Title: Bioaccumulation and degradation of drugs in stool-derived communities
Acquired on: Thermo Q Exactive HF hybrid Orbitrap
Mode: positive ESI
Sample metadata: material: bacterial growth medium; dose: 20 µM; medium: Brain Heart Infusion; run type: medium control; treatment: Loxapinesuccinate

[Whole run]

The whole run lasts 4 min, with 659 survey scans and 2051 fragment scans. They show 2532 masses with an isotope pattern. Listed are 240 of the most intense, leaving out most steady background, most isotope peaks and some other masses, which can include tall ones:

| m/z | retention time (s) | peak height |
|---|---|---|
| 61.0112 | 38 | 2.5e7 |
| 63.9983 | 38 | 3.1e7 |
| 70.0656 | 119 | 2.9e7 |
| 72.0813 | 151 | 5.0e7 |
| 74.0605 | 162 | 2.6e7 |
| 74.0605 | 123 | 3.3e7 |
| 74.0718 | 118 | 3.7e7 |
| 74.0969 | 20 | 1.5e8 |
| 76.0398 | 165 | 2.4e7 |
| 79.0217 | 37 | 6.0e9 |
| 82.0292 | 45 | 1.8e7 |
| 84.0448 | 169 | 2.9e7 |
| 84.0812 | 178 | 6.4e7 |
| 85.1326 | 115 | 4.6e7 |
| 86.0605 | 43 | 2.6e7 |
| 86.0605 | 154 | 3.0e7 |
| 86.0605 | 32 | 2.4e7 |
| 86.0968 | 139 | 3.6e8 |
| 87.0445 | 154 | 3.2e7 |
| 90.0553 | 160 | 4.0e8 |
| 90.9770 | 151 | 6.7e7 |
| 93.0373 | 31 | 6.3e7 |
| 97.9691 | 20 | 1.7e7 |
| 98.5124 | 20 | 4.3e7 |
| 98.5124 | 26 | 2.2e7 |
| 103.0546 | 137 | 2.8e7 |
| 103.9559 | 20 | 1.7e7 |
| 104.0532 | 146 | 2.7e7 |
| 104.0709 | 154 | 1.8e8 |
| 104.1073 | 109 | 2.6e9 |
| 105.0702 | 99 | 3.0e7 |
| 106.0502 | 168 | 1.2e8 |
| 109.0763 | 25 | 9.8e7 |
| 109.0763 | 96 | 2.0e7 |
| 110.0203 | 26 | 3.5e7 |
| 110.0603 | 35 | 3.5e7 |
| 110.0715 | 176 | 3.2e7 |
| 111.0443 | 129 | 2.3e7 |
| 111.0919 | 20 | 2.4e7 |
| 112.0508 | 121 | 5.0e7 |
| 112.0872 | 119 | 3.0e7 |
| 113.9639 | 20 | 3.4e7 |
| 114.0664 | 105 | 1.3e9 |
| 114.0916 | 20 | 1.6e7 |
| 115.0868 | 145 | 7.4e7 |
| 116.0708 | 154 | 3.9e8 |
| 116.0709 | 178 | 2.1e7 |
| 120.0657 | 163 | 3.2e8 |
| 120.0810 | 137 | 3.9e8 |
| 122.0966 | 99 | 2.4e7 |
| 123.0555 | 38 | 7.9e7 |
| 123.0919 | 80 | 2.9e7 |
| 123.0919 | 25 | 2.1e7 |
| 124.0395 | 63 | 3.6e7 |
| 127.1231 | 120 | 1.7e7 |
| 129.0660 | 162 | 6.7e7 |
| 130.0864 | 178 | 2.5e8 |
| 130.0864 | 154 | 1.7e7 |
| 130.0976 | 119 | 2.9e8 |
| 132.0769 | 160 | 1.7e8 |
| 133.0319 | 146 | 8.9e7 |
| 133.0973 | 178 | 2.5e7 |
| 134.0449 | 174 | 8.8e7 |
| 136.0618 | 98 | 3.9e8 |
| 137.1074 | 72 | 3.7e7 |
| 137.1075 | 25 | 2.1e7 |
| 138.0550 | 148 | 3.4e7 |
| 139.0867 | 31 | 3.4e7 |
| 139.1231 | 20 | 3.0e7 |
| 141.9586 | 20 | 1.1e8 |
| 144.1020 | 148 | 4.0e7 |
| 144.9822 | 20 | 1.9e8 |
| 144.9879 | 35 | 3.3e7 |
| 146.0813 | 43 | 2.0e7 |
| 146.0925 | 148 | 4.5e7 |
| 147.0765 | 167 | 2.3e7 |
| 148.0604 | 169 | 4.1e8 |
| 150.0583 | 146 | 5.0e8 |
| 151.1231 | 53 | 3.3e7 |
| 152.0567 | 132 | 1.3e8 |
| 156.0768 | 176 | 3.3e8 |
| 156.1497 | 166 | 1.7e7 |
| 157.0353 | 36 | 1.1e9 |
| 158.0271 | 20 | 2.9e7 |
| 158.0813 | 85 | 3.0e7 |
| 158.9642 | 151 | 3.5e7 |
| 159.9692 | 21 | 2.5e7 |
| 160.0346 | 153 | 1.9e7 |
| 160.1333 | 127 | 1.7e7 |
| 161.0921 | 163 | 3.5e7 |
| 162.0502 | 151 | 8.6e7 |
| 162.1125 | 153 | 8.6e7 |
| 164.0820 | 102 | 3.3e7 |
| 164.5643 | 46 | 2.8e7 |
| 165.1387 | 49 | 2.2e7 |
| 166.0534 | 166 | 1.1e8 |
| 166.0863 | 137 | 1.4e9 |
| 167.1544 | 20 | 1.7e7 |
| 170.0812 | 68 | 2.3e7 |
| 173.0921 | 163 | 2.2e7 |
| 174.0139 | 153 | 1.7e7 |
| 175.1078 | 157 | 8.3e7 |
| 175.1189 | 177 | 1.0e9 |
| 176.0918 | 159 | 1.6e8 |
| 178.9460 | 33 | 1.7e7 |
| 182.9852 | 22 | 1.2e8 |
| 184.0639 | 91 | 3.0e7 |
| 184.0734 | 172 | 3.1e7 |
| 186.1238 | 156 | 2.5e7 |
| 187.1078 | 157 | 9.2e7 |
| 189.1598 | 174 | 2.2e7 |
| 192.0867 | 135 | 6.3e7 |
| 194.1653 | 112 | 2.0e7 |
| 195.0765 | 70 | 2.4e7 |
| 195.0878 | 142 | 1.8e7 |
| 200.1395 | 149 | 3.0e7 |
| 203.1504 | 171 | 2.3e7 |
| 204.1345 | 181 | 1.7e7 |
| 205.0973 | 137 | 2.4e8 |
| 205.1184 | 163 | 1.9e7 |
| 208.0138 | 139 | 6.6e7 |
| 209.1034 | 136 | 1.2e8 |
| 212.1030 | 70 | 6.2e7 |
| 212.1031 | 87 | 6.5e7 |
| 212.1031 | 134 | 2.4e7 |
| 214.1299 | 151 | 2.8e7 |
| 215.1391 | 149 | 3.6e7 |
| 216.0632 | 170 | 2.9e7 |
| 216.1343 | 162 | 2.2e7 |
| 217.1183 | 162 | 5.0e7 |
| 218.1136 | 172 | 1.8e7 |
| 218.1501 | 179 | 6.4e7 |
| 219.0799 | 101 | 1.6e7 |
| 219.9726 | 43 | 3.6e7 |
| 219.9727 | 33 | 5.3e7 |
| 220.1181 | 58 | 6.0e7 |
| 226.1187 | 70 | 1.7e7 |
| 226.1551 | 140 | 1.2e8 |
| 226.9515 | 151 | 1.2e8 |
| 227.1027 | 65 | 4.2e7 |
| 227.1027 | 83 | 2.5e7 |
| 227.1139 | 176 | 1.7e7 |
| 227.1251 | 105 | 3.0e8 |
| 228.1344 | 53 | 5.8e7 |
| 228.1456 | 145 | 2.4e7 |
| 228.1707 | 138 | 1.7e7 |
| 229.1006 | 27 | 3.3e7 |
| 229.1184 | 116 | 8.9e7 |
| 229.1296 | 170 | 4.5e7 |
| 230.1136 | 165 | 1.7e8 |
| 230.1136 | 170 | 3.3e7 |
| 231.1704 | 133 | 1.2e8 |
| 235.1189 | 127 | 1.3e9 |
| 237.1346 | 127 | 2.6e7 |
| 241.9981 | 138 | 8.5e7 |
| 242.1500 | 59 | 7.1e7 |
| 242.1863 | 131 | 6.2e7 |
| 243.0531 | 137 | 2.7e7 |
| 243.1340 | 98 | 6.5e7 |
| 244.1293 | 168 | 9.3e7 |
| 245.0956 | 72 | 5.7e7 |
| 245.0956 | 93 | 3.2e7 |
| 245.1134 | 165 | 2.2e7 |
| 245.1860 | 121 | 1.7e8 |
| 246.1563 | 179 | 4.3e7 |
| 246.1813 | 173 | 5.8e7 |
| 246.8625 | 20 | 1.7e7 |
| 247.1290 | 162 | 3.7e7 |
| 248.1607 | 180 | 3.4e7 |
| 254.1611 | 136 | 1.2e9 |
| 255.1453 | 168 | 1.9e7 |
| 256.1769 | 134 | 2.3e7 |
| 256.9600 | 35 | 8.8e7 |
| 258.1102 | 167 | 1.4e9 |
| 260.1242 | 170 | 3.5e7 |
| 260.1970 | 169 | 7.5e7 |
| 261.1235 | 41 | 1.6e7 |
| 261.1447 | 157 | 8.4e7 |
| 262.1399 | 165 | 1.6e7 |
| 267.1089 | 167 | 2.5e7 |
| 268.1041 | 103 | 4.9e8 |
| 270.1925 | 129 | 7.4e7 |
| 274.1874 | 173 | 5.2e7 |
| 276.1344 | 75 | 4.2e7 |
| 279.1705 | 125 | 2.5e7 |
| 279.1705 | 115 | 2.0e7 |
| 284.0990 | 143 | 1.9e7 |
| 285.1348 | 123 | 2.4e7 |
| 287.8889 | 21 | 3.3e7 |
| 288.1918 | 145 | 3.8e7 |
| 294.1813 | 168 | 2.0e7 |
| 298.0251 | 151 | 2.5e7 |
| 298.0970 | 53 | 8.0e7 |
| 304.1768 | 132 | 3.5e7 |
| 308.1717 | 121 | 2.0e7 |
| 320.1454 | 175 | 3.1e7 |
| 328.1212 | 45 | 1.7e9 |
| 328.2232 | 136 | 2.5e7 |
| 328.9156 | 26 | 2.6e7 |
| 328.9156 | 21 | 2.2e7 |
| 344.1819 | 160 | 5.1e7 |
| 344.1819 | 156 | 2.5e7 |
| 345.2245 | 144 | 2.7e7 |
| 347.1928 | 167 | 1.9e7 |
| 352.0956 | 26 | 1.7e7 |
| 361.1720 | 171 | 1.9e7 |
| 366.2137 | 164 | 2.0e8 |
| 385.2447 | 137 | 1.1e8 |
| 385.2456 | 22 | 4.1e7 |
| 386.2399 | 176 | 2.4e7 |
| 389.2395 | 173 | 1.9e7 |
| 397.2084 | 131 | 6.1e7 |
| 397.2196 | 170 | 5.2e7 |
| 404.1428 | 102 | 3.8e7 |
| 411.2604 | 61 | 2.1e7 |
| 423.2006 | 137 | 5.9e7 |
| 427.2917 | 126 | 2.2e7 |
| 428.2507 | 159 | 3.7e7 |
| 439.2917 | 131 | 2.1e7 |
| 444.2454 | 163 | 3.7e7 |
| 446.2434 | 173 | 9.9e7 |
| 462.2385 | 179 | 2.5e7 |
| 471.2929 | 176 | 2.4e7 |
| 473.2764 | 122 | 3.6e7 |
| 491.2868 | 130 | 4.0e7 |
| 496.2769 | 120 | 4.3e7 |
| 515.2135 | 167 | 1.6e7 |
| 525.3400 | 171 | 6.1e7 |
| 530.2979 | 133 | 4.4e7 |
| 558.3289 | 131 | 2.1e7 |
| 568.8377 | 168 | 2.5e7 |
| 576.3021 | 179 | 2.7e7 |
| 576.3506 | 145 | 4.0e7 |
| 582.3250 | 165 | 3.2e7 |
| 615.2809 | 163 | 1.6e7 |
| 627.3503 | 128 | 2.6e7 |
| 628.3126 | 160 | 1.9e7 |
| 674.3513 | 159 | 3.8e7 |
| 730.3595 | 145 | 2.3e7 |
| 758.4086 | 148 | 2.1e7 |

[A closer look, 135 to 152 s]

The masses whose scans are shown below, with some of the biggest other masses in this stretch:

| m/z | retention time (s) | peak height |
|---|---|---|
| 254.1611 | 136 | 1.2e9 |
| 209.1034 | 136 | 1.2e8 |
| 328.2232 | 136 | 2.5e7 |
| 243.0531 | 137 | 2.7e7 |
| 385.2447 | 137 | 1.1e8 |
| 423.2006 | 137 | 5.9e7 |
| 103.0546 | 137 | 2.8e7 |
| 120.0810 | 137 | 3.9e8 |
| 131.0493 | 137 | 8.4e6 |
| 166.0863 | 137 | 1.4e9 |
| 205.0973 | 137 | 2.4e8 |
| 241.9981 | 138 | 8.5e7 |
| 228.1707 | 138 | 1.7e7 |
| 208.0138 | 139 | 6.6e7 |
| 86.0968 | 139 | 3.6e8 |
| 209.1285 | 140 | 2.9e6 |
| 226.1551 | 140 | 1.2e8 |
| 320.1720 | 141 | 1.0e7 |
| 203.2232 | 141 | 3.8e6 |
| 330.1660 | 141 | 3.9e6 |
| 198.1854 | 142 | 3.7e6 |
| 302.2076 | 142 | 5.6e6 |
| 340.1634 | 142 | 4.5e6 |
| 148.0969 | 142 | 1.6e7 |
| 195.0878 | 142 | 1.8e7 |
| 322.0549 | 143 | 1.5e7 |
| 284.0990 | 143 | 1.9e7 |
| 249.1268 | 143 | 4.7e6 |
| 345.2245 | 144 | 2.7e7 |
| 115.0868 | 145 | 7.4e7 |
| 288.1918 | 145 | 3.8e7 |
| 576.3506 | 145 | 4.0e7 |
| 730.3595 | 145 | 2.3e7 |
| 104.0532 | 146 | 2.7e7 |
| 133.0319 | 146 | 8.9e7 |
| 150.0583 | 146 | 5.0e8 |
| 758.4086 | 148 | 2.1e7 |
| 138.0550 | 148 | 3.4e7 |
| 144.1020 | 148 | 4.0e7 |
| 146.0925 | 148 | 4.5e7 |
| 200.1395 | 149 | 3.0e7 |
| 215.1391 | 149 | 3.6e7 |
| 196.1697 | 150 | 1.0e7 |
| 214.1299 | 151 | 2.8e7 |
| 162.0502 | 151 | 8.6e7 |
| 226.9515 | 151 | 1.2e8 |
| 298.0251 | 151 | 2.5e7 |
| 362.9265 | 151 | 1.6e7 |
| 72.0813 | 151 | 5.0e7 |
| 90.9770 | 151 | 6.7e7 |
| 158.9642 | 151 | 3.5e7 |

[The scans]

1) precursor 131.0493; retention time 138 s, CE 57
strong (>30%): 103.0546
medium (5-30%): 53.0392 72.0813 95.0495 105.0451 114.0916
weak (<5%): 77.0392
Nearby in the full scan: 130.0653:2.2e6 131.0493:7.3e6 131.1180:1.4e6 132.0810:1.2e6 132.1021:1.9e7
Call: Composition C9H7O+; not identified further.
Assigned peaks: 103.0546 C8H7+ (loss of CO)

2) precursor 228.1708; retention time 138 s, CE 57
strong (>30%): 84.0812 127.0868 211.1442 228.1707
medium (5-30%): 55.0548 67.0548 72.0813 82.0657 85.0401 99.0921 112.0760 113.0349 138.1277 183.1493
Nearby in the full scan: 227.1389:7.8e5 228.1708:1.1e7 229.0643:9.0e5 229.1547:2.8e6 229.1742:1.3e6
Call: Composition C11H22N3O2+; not identified further.
Assigned peaks: 55.0548 C4H7+; 67.0548 C5H7+; 72.0813 C4H10N+; 82.0657 C5H8N+; 84.0812 C5H10N+; 85.0401 C3H5N2O+; 99.0921 C5H11N2+; 112.0760 C6H10NO+; 113.0349 C4H5N2O2+; 127.0868 C6H11N2O+; 138.1277 C9H16N+ (loss of C2H6N2O2); 183.1493 C10H19N2O+ (loss of CH3NO); 211.1442 C11H19N2O2+ (loss of NH3); 228.1707 precursor
Possible structures for C11H21N3O2 [M+H]+ (probability): 3-(4-aminobutyl)-6-propan-2-ylpiperazine-2,5-dione, CC(C)C1NC(=O)C(CCCCN)NC1=O (in silico): 10%; something else: 90%

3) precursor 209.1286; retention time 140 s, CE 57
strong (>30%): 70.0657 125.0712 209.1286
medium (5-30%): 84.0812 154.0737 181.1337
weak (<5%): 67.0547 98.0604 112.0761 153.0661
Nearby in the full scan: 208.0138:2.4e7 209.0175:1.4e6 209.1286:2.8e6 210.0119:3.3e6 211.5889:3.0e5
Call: Composition C11H17N2O2+; not identified further. Class: Carboxylic acids and derivatives.
Assigned peaks: 67.0547 C5H7+; 70.0657 C4H8N+; 84.0812 C5H10N+; 98.0604 C5H8NO+; 125.0712 C6H9N2O+ (loss of C5H8O); 153.0661 C7H9N2O2+ (loss of C4H8); 154.0737 C7H10N2O2+•; 181.1337 C10H17N2O+ (loss of CO); 209.1286 precursor

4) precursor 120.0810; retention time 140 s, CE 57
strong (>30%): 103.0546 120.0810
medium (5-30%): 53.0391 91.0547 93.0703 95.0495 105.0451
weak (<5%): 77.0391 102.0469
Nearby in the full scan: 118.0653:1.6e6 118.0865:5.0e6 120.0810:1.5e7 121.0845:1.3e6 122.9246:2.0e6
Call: Composition C8H10N+; not identified further. May be an in-source fragment.
Assigned peaks: 53.0391 C4H5+ (loss of C4H5N); 91.0547 C7H7+ (loss of CH3N); 93.0703 C7H9+ (loss of HCN); 103.0546 C8H7+ (loss of NH3); 120.0810 precursor

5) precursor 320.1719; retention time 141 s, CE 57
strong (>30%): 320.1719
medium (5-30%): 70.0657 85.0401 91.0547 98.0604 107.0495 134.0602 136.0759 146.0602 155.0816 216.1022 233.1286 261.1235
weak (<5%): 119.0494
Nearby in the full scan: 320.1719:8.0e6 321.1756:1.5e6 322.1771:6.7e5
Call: Ion C15H22N5O3+, likely [M+H]+ of C15H21N5O3; structure open.
Assigned peaks: 70.0657 C4H8N+; 85.0401 C3H5N2O+; 91.0547 C7H7+; 98.0604 C5H8NO+; 107.0495 C7H7O+; 119.0494 C8H7O+; 134.0602 C8H8NO+; 136.0759 C8H10NO+; 146.0602 C9H8NO+; 155.0816 C7H11N2O2+; 216.1022 C13H14NO2+; 233.1286 C13H17N2O2+ (loss of C2H5N3O); 261.1235 C14H17N2O3+ (loss of CH5N3); 320.1719 precursor
Possible structures for C15H21N5O3 [M+H]+ (probability): N=C(N)NCCCC1NC(=O)C(Cc2ccc(O)cc2)NC1=O: 50%; something else: 50%

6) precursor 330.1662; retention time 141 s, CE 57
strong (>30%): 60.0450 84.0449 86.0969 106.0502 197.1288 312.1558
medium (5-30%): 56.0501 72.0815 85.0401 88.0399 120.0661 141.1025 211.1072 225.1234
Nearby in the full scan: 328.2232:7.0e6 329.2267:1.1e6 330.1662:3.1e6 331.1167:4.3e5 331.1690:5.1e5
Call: Composition C14H24N3O6+; not identified further.
Assigned peaks: 56.0501 C3H6N+; 60.0450 C2H6NO+; 72.0815 C4H10N+; 84.0449 C4H6NO+; 85.0401 C3H5N2O+; 86.0969 C5H12N+; 88.0399 C3H6NO2+; 106.0502 C3H8NO3+; 120.0661 C4H10NO3+; 141.1025 C7H13N2O+; 197.1288 C10H17N2O2+; 225.1234 C11H17N2O3+; 312.1558 C14H22N3O5+ (loss of H2O)

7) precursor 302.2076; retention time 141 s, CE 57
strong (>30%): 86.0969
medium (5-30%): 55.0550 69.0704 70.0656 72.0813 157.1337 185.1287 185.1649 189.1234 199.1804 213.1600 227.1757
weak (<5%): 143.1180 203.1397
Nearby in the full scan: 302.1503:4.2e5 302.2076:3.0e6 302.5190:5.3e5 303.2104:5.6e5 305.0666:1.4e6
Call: Tentatively Ile-Val-Ala, CCC(C)C(N)C(=O)NC(C(=O)NC(C)C(=O)O)C(C)C or a related isomer (C14H27N3O4, [M+H]+).
Assigned peaks: 55.0550 C4H7+; 69.0704 C5H9+; 70.0656 C4H8N+; 72.0813 C4H10N+; 86.0969 C5H12N+; 157.1337 C8H17N2O+; 185.1287 C9H17N2O2+; 185.1649 C10H21N2O+; 189.1234 C8H17N2O3+; 199.1804 C11H23N2O+; 213.1600 C11H21N2O2+ (loss of C3H7NO2); 227.1757 C12H23N2O2+ (loss of C2H5NO2)
Possible structures for C14H27N3O4 [M+H]+ (probability): Ile-Val-Ala, CCC(C)C(N)C(=O)NC(C(=O)NC(C)C(=O)O)C(C)C: 24%; Val-Ile-Ala, CCC(C)C(NC(=O)C(N)C(C)C)C(=O)NC(C)C(=O)O: 4%; Leu-Val-Ala, CC(C)CC(N)C(=O)NC(C(=O)NC(C)C(=O)O)C(C)C: 3%; something else: 69%

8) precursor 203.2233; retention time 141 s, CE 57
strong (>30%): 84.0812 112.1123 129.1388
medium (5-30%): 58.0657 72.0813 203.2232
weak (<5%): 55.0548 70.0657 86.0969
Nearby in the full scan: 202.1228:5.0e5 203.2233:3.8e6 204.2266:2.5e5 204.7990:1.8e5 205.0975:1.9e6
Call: Putatively Spermine (C10H26N4, [M+H]+): C(CCCNCCCN)NCCCN.
Assigned peaks: 58.0657 C3H8N+; 70.0657 C4H8N+; 72.0813 C4H10N+; 84.0812 C5H10N+; 129.1388 C7H17N2+ (piece *CCCCNCCCN); 203.2232 precursor

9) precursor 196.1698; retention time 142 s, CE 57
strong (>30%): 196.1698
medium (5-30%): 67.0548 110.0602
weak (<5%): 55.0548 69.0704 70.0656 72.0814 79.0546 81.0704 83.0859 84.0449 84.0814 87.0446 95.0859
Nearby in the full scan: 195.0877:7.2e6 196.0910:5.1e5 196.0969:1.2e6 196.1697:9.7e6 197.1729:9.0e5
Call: Composition C12H22NO+; not identified further.
Assigned peaks: 55.0548 C4H7+; 67.0548 C5H7+; 69.0704 C5H9+; 70.0656 C4H8N+; 72.0814 C4H10N+; 79.0546 C6H7+; 81.0704 C6H9+; 83.0859 C6H11+; 84.0449 C4H6NO+; 84.0814 C5H10N+; 95.0859 C7H11+; 110.0602 C6H8NO+ (loss of C6H14); 196.1698 precursor

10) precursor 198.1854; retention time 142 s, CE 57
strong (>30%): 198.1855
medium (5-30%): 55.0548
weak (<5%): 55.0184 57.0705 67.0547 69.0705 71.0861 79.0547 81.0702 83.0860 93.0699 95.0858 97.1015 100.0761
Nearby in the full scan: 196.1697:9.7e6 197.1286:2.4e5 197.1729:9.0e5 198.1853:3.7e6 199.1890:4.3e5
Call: Level 2: Azacyclotridecan-2-one | C12H23NO | [M+H]+ | O=C1CCCCCCCCCCCN1 The spectrum does not separate it from N-Octyl-2-pyrrolidone (CCCCCCCCN1CCCC1=O).
Assigned peaks: 55.0184 C3H3O+; 55.0548 C4H7+; 57.0705 C4H9+; 67.0547 C5H7+; 69.0705 C5H9+; 71.0861 C5H11+; 79.0547 C6H7+; 81.0702 C6H9+; 83.0860 C6H11+; 93.0699 C7H9+; 95.0858 C7H11+; 97.1015 C7H13+; 100.0761 C5H10NO+ (loss of C7H14); 198.1855 precursor

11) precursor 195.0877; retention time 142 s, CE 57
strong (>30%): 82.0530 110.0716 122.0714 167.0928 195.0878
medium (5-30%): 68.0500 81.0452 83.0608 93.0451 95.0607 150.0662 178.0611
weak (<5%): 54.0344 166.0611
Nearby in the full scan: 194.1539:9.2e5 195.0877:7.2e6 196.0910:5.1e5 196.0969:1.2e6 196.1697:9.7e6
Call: Composition C8H11N4O2+; not identified further.
Assigned peaks: 54.0344 C3H4N+; 68.0500 C4H6N+; 81.0452 C4H5N2+; 83.0608 C4H7N2+; 93.0451 C5H5N2+; 95.0607 C5H7N2+; 110.0716 C5H8N3+ (loss of C3H3NO2); 122.0714 C6H8N3+ (loss of C2H3NO2); 150.0662 C7H8N3O+ (loss of CH3NO); 166.0611 C7H8N3O2+ (loss of CH3N); 167.0928 C7H11N4O+ (loss of CO); 178.0611 C8H8N3O2+ (loss of NH3); 195.0878 precursor

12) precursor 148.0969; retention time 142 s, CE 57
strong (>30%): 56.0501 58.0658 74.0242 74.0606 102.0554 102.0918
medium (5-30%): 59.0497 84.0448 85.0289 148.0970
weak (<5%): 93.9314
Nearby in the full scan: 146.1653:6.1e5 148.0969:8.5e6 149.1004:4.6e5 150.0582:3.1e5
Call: Composition C6H14NO3+; not identified further.
Assigned peaks: 56.0501 C3H6N+ (loss of C3H8O3); 58.0658 C3H8N+ (loss of C3H6O3); 59.0497 C3H7O+ (loss of C3H7NO2); 74.0242 C2H4NO2+ (loss of C4H10O); 74.0606 C3H8NO+ (loss of C3H6O2); 84.0448 C4H6NO+; 85.0289 C4H5O2+; 102.0554 C4H8NO2+ (loss of C2H6O); 102.0918 C5H12NO+ (loss of CH2O2); 148.0970 precursor

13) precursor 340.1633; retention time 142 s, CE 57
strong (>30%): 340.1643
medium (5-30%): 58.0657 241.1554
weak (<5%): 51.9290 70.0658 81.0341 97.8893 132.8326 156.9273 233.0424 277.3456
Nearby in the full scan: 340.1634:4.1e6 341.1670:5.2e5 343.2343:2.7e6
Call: Comes out with scan 7, and together they fit one molecule, C14H27N3O4, as [M+H]+ there and [M+K]+ here. That would make the ion C14H27KN3O4+.
Assigned peaks: 58.0657 C3H8N+; 70.0658 C4H8N+; 81.0341 C5H5O+; 241.1554 C12H21N2O3+ (loss of C2H6KNO); 340.1643 precursor

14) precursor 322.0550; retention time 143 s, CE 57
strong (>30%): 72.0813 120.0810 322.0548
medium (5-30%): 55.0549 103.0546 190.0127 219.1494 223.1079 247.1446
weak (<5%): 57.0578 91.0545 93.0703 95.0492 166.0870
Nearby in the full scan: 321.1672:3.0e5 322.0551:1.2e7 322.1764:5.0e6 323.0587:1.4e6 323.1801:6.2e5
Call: Ion C10H13KN5O5+, likely [M+K]+ of C10H13N5O5; structure open. Another ion of the same compound would help confirm this.
Assigned peaks: 55.0549 C4H7+; 72.0813 C4H10N+; 93.0703 C7H9+; 120.0810 C8H10N+; 190.0127 C5H5KN5O+; 322.0548 precursor

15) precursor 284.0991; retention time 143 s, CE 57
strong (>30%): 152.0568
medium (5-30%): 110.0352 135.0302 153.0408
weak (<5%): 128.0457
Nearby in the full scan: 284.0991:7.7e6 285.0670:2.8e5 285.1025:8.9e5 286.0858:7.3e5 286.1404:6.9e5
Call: Appears at about the same time as scan 14, and together they fit one molecule, C10H13N5O5, as [M+K]+ there and [M+H]+ here. That would make the ion C10H14N5O5+.
Assigned peaks: 110.0352 C4H4N3O+; 135.0302 C5H3N4O+; 152.0568 C5H6N5O+; 153.0408 C5H5N4O2+
Possible structures for C10H13N5O5 [M+H]+ (probability): Guanosine, Nc1nc2c(ncn2C2OC(CO)C(O)C2O)c(=O)[nH]1: 43%; something else: 57%

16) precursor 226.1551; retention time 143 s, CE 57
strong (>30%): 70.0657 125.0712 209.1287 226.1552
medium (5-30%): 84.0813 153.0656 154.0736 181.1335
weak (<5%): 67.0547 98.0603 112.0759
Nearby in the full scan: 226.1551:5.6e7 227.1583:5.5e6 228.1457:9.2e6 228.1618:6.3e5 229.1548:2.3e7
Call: Ion C11H20N3O2+, likely [M+H]+ of C11H19N3O2; structure open. Class: Carboxylic acids and derivatives.
Assigned peaks: 70.0657 C4H8N+; 84.0813 C5H10N+; 112.0759 C6H10NO+; 125.0712 C6H9N2O+; 153.0656 C7H9N2O2+ (loss of C4H11N); 154.0736 C7H10N2O2+•; 181.1335 C10H17N2O+ (loss of CH3NO); 209.1287 C11H17N2O2+ (loss of NH3); 226.1552 precursor

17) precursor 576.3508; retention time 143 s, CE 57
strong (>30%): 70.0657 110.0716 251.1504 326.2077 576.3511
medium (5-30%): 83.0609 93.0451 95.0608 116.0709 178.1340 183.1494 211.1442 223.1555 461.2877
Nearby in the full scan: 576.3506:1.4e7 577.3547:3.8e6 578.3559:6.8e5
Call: Ion C28H46N7O6+, likely [M+H]+ of C28H45N7O6; structure open.
Assigned peaks: 70.0657 C4H8N+; 83.0609 C4H7N2+; 93.0451 C5H5N2+; 95.0608 C5H7N2+; 110.0716 C5H8N3+; 116.0709 C5H10NO2+; 178.1340 C10H16N3+; 183.1494 C10H19N2O+; 211.1442 C11H19N2O2+; 326.2077 C16H28N3O4+; 461.2877 C23H37N6O4+; 576.3511 precursor

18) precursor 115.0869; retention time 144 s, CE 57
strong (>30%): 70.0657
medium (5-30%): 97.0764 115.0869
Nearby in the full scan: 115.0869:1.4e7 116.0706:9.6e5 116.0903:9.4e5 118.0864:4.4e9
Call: Composition C5H11N2O+; not identified further.
Assigned peaks: 70.0657 C4H8N+ (loss of CH3NO); 97.0764 C5H9N2+ (loss of H2O); 115.0869 precursor
Possible structures (probability): 3-aminopiperidin-2-one, NC1CCCNC1=O as [M+H]+: 34%; Ornithine, NCCCC(N)C(=O)O as [M+H-H2O]+: 28%; prolinamide, NC(=O)C1CCCN1 as [M+H]+: 7%; something else: 31%

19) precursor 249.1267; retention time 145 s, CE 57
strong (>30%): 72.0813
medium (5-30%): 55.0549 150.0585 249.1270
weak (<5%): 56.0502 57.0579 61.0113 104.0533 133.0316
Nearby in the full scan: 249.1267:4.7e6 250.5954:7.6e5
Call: Level 2: C10H20N2O3S | [M+H]+ | CSCCC(NC(=O)C(N)C(C)C)C(=O)O.
Assigned peaks: 55.0549 C4H7+; 56.0502 C3H6N+; 72.0813 C4H10N+ valine immonium; 104.0533 C4H10NS+; 133.0316 C5H9O2S+ (piece *C(CCSC)C(=O)O); 150.0585 C5H12NO2S+ (piece *NC(CCSC)C(=O)O); 249.1270 precursor

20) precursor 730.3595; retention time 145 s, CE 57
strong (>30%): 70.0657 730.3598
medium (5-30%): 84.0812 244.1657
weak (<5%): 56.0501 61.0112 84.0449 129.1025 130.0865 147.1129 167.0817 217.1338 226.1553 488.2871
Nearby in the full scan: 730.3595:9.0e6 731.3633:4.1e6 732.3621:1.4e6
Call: Ion C35H52N7O8S+, likely [M+H]+ of C35H51N7O8S; structure open.
Assigned peaks: 70.0657 C4H8N+; 84.0812 C5H10N+; 167.0817 C8H11N2O2+; 244.1657 C11H22N3O3+; 730.3598 precursor
Possible structures for C35H51N7O8S [M+H]+ (probability): CSCCC(NC(=O)C1CCC(=O)N1)C(=O)N1CCCC1C(=O)NC(Cc1ccccc1)C(=O)N1CCCC1C(=O)NC(CCCCN)C(=O)O (in silico): 23%; something else: 77%

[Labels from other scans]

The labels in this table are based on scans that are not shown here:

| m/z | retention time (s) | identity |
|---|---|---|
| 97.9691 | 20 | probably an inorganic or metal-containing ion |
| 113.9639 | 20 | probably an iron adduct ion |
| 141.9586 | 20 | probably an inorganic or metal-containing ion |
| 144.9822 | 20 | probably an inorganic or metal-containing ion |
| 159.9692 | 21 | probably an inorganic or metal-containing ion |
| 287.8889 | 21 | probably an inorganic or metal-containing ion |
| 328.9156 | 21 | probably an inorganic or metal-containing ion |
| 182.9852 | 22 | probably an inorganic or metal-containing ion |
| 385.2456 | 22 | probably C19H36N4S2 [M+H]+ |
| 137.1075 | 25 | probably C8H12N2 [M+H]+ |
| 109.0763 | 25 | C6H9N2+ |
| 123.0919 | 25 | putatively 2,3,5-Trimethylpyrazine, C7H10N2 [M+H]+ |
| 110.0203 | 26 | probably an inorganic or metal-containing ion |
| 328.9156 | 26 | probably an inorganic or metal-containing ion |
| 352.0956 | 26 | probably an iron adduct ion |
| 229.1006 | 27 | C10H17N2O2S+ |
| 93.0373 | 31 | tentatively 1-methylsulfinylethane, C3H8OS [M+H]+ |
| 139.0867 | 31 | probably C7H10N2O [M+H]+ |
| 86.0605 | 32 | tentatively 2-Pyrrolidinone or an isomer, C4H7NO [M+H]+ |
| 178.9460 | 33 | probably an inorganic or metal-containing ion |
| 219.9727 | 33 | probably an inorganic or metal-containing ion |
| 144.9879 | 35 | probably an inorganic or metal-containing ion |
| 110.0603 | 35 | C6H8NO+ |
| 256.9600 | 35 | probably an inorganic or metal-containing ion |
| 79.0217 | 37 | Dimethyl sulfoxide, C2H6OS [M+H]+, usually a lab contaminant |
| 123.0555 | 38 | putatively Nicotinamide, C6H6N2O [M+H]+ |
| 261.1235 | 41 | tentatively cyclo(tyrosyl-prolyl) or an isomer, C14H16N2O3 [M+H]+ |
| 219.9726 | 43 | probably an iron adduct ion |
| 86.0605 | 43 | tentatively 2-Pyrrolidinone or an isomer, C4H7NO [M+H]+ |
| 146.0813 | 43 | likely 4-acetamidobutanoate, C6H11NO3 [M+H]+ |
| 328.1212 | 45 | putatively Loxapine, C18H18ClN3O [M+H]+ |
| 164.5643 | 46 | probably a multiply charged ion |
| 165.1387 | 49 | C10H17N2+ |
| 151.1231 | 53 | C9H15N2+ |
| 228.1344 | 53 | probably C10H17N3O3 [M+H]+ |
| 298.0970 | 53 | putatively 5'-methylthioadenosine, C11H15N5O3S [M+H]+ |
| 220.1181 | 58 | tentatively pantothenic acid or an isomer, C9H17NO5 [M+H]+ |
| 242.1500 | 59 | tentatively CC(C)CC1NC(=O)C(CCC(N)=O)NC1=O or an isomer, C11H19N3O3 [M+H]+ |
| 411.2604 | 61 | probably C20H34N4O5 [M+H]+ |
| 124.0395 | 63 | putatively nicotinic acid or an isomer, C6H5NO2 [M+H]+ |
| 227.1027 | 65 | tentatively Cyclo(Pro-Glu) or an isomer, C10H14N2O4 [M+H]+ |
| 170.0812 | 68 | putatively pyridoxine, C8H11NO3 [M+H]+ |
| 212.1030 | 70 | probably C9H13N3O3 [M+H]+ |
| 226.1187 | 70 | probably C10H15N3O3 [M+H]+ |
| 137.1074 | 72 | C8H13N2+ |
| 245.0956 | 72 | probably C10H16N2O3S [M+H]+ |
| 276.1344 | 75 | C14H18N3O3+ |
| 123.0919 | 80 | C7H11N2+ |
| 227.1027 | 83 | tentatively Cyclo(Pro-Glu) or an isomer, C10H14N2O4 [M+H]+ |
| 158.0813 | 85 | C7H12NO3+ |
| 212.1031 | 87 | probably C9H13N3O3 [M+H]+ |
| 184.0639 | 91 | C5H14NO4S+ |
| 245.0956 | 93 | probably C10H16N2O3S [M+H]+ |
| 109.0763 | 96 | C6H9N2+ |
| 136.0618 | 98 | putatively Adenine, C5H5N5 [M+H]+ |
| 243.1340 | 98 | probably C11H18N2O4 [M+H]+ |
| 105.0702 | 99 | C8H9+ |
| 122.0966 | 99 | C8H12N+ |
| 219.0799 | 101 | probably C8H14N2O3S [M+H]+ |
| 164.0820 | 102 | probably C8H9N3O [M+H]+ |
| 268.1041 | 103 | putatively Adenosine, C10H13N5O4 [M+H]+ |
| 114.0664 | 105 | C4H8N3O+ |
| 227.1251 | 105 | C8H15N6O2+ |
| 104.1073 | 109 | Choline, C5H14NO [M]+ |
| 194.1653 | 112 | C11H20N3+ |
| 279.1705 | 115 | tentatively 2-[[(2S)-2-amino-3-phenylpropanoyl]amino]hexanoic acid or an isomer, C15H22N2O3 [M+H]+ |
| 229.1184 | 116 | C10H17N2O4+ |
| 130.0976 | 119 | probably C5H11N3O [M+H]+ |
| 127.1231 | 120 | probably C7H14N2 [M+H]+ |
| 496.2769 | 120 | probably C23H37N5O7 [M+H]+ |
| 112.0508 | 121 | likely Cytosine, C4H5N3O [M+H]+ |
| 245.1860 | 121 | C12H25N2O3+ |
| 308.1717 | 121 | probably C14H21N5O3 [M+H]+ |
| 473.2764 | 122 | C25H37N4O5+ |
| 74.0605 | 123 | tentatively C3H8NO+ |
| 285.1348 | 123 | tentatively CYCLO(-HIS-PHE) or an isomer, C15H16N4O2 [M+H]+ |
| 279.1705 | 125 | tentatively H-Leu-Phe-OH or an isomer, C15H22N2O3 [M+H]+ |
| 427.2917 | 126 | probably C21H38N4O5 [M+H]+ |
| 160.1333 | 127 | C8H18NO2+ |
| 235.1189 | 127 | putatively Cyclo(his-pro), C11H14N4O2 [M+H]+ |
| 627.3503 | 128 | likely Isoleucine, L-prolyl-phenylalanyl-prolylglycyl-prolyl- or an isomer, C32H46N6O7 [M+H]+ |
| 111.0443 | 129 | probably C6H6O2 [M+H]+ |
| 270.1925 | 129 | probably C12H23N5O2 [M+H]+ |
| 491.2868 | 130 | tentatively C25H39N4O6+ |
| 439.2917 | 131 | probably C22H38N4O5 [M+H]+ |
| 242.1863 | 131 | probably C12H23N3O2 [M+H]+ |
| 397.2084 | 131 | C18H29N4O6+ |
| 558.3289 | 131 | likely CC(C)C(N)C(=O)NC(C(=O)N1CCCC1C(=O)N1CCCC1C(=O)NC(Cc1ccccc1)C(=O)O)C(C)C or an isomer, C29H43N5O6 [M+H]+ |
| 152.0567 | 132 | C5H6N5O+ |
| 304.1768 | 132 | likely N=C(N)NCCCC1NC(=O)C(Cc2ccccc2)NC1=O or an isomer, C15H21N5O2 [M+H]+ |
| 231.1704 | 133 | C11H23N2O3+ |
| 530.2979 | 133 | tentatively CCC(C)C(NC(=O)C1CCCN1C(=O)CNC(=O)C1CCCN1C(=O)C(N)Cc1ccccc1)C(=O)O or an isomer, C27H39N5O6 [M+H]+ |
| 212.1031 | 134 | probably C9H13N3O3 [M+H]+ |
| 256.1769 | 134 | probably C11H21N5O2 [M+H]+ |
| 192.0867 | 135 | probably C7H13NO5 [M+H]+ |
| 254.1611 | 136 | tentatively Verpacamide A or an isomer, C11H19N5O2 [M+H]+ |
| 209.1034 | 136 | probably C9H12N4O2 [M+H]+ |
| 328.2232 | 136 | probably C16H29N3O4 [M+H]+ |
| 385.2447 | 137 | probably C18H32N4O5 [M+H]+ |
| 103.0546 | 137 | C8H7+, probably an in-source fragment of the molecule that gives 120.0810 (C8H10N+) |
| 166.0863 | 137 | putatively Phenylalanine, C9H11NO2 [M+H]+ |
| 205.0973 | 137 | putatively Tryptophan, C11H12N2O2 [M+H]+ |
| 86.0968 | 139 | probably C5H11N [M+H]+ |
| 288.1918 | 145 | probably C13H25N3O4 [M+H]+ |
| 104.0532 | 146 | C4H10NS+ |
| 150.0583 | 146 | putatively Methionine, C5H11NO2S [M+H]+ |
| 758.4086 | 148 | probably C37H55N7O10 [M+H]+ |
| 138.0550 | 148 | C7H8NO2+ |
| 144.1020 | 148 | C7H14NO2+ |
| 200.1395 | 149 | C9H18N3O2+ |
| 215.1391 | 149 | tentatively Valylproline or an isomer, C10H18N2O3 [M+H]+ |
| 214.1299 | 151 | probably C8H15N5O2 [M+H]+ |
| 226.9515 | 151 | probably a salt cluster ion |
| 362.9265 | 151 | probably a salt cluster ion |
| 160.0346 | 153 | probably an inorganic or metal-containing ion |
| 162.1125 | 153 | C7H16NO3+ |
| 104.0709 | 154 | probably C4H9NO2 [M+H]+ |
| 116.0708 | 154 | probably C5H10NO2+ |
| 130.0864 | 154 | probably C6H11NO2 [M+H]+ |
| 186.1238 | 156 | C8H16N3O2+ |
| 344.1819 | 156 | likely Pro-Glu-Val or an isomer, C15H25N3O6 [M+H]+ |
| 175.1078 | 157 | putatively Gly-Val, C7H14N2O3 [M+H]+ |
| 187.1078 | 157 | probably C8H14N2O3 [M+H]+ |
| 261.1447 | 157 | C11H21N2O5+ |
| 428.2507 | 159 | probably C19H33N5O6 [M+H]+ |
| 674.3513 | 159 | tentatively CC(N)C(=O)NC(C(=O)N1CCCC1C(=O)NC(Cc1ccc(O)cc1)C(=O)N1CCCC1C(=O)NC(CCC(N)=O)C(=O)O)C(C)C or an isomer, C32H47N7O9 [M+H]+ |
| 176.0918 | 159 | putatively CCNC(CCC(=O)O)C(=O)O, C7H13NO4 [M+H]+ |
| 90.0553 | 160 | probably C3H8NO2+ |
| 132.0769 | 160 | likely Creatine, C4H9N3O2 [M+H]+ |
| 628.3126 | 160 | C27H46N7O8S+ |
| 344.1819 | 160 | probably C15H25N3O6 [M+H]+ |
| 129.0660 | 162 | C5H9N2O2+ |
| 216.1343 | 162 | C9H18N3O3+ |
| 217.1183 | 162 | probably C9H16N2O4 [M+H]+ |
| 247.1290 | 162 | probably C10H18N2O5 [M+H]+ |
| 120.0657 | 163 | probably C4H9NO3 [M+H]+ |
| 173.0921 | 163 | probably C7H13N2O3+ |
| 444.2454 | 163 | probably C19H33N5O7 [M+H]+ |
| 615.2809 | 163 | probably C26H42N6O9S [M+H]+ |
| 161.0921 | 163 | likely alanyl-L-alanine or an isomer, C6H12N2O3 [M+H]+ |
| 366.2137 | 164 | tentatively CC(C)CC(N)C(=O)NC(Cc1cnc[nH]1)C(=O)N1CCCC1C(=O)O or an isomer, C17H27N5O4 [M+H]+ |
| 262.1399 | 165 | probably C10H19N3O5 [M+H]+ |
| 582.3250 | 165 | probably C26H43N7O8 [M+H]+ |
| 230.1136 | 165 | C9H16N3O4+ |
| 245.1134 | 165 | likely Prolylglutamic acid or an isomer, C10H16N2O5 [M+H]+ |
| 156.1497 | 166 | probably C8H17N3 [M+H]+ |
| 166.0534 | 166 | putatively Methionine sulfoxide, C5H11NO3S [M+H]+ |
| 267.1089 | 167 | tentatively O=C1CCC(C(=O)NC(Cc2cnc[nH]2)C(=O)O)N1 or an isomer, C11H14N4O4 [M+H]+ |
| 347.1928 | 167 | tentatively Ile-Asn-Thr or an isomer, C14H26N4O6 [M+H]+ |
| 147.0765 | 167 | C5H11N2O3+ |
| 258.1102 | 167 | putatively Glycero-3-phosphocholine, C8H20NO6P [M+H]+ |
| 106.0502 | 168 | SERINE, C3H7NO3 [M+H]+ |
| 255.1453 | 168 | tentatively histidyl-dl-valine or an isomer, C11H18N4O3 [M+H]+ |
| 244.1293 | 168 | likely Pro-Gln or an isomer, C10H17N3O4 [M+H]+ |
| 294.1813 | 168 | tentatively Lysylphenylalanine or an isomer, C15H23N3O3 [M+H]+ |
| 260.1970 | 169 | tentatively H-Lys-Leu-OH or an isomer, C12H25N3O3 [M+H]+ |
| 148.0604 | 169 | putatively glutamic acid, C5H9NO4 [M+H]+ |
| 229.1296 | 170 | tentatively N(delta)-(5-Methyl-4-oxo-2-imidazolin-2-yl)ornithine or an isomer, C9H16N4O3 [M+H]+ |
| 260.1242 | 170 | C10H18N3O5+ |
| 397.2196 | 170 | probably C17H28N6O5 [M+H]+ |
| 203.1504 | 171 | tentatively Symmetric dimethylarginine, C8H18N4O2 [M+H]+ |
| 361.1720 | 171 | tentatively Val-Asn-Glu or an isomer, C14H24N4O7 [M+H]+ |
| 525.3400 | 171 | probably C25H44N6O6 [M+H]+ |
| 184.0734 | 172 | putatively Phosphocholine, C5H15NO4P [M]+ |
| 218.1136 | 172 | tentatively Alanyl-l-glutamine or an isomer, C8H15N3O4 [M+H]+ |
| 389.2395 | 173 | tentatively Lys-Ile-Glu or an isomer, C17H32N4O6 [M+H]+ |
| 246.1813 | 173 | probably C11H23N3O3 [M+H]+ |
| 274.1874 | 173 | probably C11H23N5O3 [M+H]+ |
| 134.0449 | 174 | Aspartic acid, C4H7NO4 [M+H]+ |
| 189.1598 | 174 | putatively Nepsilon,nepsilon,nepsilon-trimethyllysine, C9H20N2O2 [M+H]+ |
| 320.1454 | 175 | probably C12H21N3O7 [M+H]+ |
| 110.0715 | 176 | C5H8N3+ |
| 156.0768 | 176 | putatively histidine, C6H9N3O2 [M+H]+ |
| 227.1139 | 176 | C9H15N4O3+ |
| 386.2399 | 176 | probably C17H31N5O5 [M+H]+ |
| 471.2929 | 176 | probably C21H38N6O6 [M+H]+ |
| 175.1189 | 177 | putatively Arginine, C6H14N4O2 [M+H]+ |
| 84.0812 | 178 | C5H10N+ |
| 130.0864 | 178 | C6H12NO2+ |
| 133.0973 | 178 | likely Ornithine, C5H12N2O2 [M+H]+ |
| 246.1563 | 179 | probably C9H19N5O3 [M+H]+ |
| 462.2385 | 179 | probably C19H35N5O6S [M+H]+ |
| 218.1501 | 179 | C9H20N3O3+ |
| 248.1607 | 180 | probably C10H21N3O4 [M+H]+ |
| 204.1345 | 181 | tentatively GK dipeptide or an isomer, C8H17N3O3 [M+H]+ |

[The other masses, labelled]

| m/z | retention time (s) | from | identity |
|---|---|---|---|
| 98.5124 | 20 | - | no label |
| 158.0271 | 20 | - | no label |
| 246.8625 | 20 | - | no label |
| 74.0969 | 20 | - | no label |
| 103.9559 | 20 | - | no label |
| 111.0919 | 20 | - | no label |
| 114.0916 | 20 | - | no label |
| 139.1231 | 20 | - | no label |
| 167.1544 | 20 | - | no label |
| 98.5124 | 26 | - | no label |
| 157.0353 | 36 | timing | probably [2M+H]+ of the molecule that gives 79.0217 (Dimethyl sulfoxide), usually a lab contaminant |
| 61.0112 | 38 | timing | probably [M+H-H2O]+ of the molecule that gives 79.0217 (Dimethyl sulfoxide), usually a lab contaminant |
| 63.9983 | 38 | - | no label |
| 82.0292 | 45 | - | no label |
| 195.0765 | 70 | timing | probably [M+H-NH3]+ of the molecule that gives 212.1030 (C9H13N3O3) |
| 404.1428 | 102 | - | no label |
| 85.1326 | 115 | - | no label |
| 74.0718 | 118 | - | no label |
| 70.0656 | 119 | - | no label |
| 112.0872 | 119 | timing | probably [M+H-H2O]+ of the molecule that gives 130.0976 (C5H11N3O) |
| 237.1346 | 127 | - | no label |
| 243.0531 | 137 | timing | probably [M+K]+ of the molecule that gives 205.0973 (putatively Tryptophan) |
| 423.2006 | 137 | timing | probably [M+K]+ of the molecule that gives 385.2447 (C18H32N4O5) |
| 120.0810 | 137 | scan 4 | C8H10N+ |
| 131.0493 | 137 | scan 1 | C9H7O+ |
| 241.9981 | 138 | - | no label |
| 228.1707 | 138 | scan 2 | C11H22N3O2+ |
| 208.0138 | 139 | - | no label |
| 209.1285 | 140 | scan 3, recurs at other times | C11H17N2O2+ (perhaps background, or a peak's tail) |
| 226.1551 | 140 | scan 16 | probably C11H19N3O2 [M+H]+ |
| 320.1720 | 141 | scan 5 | probably C15H21N5O3 [M+H]+ |
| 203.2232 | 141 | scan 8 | putatively Spermine, C10H26N4 [M+H]+ |
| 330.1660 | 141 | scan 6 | C14H24N3O6+ |
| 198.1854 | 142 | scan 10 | putatively Azacyclotridecan-2-one or an isomer, C12H23NO [M+H]+, usually a lab contaminant |
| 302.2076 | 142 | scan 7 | tentatively Ile-Val-Ala or an isomer, C14H27N3O4 [M+H]+ |
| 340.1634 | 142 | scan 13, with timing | probably [M+K]+ of the molecule that gives 302.2076 (tentatively Ile-Val-Ala or an isomer) |
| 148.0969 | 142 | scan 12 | C6H14NO3+ |
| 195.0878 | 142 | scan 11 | C8H11N4O2+ |
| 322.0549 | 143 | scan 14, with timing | probably [M+K]+ of the molecule that gives 284.0990 (C10H13N5O5) |
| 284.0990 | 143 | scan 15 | probably C10H13N5O5 [M+H]+ |
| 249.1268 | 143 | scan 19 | putatively CSCCC(NC(=O)C(N)C(C)C)C(=O)O, C10H20N2O3S [M+H]+ |
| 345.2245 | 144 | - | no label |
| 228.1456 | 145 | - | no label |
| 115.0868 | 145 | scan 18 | C5H11N2O+ |
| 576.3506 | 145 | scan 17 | probably C28H45N7O6 [M+H]+ |
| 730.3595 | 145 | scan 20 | probably C35H51N7O8S [M+H]+ |
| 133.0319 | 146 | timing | probably [M+H-NH3]+ of the molecule that gives 150.0583 (putatively Methionine) |
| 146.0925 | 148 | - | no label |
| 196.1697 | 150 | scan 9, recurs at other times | C12H22NO+ (perhaps background, or a peak's tail) |
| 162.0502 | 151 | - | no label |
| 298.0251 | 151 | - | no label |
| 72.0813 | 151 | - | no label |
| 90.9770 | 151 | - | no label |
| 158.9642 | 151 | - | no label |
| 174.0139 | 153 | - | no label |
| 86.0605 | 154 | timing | probably [M+H-H2O]+ of the molecule that gives 104.0709 (C4H9NO2) |
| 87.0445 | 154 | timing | probably [M+H-NH3]+ of the molecule that gives 104.0709 (C4H9NO2) |
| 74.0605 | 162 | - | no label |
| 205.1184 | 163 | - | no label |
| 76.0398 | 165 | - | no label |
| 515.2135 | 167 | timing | probably [2M+H]+ of the molecule that gives 258.1102 (putatively Glycero-3-phosphocholine) |
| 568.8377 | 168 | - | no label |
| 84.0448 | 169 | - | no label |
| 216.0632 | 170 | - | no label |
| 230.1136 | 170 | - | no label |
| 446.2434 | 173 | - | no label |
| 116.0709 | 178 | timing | probably [M+H-NH3]+ of the molecule that gives 133.0973 (likely Ornithine) |
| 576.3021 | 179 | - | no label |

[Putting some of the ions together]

- At 37 s, 3 masses probably come from one molecule, Dimethyl sulfoxide (C2H6OS), usually a lab contaminant: 79.0217 [M+H]+, 61.0112 [M+H-H2O]+ and 157.0353 [2M+H]+.
- At 70 s, 2 masses probably come from one molecule, C9H13N3O3: 212.1030 [M+H]+ and 195.0765 [M+H-NH3]+.
- At 119 s, 2 masses probably come from one molecule, C5H11N3O: 130.0976 [M+H]+ and 112.0872 [M+H-H2O]+.
- At 137 s, 2 masses probably come from one molecule, C18H32N4O5: 385.2447 [M+H]+ and 423.2006 [M+K]+.
- At 137 s, 2 masses probably come from one molecule, putatively Tryptophan (C11H12N2O2): 205.0973 [M+H]+ and 243.0531 [M+K]+.
- At 142 s, 2 masses probably come from one molecule, tentatively Ile-Val-Ala or an isomer (C14H27N3O4): 302.2076 [M+H]+ and 340.1634 [M+K]+.
- At 143 s, 2 masses probably come from one molecule, C10H13N5O5: 284.0990 [M+H]+ and 322.0549 [M+K]+.
- At 146 s, 2 masses probably come from one molecule, putatively Methionine (C5H11NO2S): 150.0583 [M+H]+ and 133.0319 [M+H-NH3]+.
- At 154 s, 3 masses probably come from one molecule, C4H9NO2: 104.0709 [M+H]+, 86.0605 [M+H-H2O]+ and 87.0445 [M+H-NH3]+.
- At 167 s, 2 masses probably come from one molecule, putatively Glycero-3-phosphocholine (C8H20NO6P): 258.1102 [M+H]+ and 515.2135 [2M+H]+.
- At 178 s, 2 masses probably come from one molecule, likely Ornithine (C5H12N2O2): 133.0973 [M+H]+ and 116.0709 [M+H-NH3]+.